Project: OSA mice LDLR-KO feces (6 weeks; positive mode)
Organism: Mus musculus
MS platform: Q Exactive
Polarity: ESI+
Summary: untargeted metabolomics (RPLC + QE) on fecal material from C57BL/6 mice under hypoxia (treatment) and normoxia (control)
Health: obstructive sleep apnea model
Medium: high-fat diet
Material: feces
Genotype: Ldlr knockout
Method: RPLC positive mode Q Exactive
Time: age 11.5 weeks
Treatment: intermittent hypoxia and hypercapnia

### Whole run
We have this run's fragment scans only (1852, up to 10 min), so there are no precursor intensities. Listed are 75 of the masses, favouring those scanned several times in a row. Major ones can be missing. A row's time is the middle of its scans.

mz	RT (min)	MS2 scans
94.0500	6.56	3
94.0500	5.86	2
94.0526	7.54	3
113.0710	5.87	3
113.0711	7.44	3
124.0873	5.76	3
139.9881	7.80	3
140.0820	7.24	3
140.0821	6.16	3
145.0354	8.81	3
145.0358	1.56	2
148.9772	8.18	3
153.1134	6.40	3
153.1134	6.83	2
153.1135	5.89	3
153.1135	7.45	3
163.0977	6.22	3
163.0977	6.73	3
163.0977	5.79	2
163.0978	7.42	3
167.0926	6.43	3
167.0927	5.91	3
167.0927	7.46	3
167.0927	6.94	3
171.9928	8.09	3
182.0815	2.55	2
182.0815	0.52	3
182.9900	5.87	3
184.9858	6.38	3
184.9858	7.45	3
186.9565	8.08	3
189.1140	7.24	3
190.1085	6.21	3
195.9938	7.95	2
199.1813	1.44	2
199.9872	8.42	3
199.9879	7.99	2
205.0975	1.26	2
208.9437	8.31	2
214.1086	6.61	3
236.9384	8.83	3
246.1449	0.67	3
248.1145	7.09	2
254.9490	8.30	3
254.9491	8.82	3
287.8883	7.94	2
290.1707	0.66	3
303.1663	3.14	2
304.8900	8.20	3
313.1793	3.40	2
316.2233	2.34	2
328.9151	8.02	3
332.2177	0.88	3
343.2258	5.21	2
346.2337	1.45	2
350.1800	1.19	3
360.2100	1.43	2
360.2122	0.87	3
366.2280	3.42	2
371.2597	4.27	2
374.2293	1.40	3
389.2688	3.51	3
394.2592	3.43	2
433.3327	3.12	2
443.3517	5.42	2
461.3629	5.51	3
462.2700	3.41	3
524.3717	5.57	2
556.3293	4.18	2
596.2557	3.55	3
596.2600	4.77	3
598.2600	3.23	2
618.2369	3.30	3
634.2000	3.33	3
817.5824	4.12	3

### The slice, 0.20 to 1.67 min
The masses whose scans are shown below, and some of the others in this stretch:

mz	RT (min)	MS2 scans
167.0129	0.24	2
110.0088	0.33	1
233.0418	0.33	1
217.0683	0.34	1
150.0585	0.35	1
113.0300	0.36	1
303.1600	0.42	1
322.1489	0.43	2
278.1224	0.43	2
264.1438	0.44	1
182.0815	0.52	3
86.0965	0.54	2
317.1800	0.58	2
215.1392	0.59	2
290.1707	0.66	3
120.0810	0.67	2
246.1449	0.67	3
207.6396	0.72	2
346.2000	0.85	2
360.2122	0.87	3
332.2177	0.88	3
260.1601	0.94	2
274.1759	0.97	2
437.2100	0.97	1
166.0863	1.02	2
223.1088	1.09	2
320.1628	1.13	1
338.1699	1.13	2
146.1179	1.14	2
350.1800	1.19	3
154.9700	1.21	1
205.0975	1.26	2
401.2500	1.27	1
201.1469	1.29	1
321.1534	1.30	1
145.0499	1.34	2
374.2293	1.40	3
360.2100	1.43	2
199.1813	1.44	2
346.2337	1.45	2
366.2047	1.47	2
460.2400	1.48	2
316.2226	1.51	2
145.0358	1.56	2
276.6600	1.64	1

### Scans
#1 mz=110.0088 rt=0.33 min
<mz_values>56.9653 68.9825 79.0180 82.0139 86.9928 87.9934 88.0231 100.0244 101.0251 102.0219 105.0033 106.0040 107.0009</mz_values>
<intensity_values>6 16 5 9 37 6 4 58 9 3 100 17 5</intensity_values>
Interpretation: Likely magnesium adduct ion: MgC3H4NO2+. (p = 0.96)

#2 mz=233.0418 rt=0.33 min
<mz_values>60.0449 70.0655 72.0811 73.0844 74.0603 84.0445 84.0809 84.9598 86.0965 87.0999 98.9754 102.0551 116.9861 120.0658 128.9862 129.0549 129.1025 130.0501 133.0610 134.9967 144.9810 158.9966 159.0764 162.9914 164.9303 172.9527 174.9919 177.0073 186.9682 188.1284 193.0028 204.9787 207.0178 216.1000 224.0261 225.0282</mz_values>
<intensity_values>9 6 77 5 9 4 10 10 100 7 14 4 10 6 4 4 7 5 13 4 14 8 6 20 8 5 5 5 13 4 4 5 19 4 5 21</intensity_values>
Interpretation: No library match. No confident formula. Fragments with one fitting formula: 130.0501 C5H8NO3+, 84.0809 C5H10N+, 74.0603 C3H8NO+, 72.0811 C4H10N+, 70.0655 C4H8N+, 60.0449 C2H6NO+.

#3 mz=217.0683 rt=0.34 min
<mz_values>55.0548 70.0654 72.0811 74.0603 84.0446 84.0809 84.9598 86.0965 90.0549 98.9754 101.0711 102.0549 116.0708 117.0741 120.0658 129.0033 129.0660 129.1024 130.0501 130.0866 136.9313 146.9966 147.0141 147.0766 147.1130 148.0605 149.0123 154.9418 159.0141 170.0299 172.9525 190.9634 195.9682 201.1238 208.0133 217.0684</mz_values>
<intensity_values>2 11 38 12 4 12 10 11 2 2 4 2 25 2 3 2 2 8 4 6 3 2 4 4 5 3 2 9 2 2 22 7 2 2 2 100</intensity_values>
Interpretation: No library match. No confident formula. Fragments with one fitting formula: 101.0711 C4H9N2O+, 84.0446 C4H6NO+, 74.0603 C3H8NO+, 70.0654 C4H8N+. Possible markers: 70.0654 (proline immonium).

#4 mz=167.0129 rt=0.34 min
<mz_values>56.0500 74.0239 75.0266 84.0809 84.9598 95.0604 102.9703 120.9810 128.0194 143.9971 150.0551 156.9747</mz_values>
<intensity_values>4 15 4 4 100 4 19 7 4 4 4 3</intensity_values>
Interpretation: Likely inorganic or metal-containing ion. (p = 0.80)

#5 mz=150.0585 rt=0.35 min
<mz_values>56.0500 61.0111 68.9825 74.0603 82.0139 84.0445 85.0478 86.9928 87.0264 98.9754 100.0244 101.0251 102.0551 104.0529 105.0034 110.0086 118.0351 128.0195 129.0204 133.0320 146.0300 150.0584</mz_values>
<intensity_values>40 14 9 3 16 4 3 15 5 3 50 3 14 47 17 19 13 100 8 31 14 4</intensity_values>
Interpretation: Ion formula C5H12NO2S+; adduct and structure open. Some main peaks are unassigned, so the spectrum may be mixed.

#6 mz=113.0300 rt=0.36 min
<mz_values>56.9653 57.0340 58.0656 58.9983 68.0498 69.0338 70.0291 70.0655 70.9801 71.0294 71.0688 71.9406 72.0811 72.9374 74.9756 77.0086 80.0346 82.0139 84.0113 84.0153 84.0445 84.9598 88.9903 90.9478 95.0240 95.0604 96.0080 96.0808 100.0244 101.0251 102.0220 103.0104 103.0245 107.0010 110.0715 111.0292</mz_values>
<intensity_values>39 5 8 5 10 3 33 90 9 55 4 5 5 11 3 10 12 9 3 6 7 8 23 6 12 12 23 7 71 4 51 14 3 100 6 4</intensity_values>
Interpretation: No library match. No confident formula. Fragments with one fitting formula: 68.0498 C4H6N+.

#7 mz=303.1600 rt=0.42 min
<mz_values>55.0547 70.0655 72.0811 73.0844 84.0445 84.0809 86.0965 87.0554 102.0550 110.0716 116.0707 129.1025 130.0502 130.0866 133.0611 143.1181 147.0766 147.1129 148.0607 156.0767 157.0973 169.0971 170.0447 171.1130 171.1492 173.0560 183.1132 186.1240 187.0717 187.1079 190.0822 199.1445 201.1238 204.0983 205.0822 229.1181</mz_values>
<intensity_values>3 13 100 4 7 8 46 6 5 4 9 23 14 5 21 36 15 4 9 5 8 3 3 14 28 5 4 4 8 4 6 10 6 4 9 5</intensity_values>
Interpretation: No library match. No confident formula. Fragments with one fitting formula: 116.0707 C5H10NO2+, 87.0554 C3H7N2O+, 86.0965 C5H12N+, 84.0809 C5H10N+, 84.0445 C4H6NO+, 72.0811 C4H10N+, 70.0655 C4H8N+. Possible markers: 86.0965 (leucine or isoleucine immonium).

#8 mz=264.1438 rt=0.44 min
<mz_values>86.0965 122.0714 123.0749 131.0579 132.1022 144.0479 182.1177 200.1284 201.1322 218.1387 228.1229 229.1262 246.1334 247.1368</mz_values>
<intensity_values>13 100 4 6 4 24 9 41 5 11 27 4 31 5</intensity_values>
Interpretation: Tentative composition C11H22NO6+.

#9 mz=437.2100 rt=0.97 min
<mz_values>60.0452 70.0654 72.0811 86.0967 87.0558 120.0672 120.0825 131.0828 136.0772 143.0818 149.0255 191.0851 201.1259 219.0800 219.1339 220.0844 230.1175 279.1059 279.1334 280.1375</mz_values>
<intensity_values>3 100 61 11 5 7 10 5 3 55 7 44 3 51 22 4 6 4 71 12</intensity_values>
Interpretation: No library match. Candidate ion formulas, none certain: C22H33N2O5S+ 0.16. Fragments with one fitting formula: 86.0967 C5H12N+, 72.0811 C4H10N+, 70.0654 C4H8N+. Possible markers: 70.0654 (proline immonium).

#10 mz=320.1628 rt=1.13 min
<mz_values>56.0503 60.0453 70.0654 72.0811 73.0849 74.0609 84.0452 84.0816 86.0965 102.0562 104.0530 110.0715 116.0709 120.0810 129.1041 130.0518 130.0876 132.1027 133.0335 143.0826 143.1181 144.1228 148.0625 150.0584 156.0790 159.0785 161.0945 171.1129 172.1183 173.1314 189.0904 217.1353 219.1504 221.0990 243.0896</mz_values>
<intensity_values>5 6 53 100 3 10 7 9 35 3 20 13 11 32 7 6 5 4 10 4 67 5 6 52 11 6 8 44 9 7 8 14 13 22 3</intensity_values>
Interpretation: Ion C13H26N3O4S+, likely [M+H]+ of C13H25N3O4S; structure open. (p = 1.00).
Assigned peaks:
- 221.0990 C11H15N3S+•
- 219.1504 C13H19N2O+
- 217.1353 C13H17N2O+
- 189.0904 C12H13O2+
- 171.1129 C8H15N2O2+
- 150.0584 C5H12NO2S+
- 143.1181 C7H15N2O+
- 130.0876 C6H12NO2+
- 120.0810 C8H10N+
- 116.0709 C5H10NO2+
- 110.0715 C5H8N3+
- 104.0530 C4H10NS+
- 86.0965 C5H12N+
- 84.0816 C5H10N+
- 84.0452 C4H6NO+
- 74.0609 C3H8NO+
- 72.0811 C4H10N+
- 70.0654 C4H8N+
- 60.0453 C2H6NO+
- 56.0503 C3H6N+
Candidates for C13H25N3O4S [M+H]+, with the chance of each:
- Val-Ala-Met, CSCCC(NC(=O)C(C)NC(=O)C(N)C(C)C)C(=O)O: 28%
- none of these: 72%

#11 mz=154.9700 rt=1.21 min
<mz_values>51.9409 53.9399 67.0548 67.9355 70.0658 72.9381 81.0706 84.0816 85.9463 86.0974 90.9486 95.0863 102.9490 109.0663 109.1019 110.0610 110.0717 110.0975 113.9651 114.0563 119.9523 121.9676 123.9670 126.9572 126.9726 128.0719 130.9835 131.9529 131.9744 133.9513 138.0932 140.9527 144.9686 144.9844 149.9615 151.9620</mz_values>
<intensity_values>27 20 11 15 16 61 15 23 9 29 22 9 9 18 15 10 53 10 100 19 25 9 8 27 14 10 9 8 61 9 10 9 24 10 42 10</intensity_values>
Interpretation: Likely inorganic or metal-containing ion. (p = 0.80)

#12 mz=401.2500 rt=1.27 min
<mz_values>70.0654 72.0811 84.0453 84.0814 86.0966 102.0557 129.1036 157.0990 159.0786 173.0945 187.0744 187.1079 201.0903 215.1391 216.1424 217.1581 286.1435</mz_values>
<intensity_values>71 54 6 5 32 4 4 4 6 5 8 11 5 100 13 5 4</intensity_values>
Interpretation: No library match. No confident formula. Fragments with one fitting formula: 86.0966 C5H12N+, 84.0453 C4H6NO+, 72.0811 C4H10N+, 70.0654 C4H8N+. Possible markers: 86.0966 (leucine or isoleucine immonium), 70.0654 (proline immonium).

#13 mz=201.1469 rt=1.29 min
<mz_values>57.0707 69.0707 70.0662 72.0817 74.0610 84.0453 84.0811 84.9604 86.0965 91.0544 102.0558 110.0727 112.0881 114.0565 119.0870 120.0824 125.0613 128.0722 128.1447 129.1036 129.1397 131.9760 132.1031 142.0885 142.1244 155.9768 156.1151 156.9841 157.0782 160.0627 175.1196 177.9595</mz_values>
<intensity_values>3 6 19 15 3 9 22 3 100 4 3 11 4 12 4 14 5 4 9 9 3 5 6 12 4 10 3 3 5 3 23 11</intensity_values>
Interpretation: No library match. No confident formula. Fragments with one fitting formula: 132.1031 C6H14NO2+, 128.1447 C8H18N+.

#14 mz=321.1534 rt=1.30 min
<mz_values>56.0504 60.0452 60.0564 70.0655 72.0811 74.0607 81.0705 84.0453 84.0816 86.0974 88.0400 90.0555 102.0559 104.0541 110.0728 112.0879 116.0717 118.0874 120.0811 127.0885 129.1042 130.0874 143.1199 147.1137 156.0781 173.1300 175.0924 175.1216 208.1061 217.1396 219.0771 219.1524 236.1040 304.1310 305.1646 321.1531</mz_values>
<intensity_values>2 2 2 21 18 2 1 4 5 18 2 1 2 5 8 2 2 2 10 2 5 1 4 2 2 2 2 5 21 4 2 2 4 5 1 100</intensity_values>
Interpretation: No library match. No confident formula. Fragments with one fitting formula: 130.0874 C6H12NO2+, 120.0811 C8H10N+, 118.0874 C5H12NO2+, 116.0717 C5H10NO2+, 102.0559 C4H8NO2+, 90.0555 C3H8NO2+, 88.0400 C3H6NO2+, 86.0974 C5H12N+, 84.0816 C5H10N+, 84.0453 C4H6NO+, 81.0705 C6H9+, 74.0607 C3H8NO+, 72.0811 C4H10N+, 70.0655 C4H8N+, 60.0452 C2H6NO+, 56.0504 C3H6N+. Possible markers: 120.0811 (phenylalanine immonium), 86.0974 (leucine or isoleucine immonium), 84.0816 (lysine or pipecolate immonium).

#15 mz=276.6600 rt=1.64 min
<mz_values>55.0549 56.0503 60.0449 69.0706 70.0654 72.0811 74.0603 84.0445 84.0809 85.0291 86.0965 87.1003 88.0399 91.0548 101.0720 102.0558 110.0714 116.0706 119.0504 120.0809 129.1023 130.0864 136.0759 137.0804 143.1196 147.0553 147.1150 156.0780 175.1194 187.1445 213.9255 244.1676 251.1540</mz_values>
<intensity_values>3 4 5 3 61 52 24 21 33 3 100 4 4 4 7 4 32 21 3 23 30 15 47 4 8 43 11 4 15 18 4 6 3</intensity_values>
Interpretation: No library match. No confident formula. Fragments with one fitting formula: 74.0603 C3H8NO+, 72.0811 C4H10N+, 70.0654 C4H8N+, 60.0449 C2H6NO+. Possible markers: 70.0654 (proline immonium).

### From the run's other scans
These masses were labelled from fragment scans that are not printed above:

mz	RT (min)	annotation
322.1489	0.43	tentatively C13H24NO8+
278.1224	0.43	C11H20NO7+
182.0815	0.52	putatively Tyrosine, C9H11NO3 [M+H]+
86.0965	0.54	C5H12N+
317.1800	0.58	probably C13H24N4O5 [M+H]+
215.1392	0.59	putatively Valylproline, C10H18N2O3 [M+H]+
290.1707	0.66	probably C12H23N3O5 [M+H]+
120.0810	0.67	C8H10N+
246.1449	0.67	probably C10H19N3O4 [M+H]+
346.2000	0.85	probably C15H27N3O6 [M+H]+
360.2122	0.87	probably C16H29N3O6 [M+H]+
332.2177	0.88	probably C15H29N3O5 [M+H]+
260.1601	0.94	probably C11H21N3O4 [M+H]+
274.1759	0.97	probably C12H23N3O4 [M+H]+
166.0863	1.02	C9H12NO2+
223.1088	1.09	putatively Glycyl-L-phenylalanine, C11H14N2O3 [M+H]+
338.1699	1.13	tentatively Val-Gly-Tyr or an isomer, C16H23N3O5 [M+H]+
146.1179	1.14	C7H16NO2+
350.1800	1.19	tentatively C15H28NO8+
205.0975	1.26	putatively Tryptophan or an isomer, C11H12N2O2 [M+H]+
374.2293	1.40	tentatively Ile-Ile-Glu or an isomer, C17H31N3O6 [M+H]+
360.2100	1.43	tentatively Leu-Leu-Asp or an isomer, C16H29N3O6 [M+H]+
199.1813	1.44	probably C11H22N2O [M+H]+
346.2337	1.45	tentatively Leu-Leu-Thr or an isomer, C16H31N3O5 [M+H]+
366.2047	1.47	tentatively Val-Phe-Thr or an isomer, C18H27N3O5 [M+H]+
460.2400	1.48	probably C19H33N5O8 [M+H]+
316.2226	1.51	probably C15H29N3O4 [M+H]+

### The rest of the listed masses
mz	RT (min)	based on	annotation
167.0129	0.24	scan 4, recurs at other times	probably an inorganic or metal-containing ion (perhaps background, or a peak's tail)
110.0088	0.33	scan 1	probably a magnesium adduct ion
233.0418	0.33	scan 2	unlabelled
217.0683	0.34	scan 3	unlabelled
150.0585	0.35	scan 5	probably C5H12NO2S+ (the spectrum may be mixed)
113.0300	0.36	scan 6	unlabelled
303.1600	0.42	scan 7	unlabelled
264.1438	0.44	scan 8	tentatively C11H22NO6+
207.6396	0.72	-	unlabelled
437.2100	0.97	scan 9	unlabelled
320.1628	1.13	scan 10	probably C13H25N3O4S [M+H]+
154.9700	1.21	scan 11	probably an inorganic or metal-containing ion
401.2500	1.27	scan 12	unlabelled
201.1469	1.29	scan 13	unlabelled
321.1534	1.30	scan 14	unlabelled
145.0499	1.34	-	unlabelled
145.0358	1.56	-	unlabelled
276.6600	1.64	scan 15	unlabelled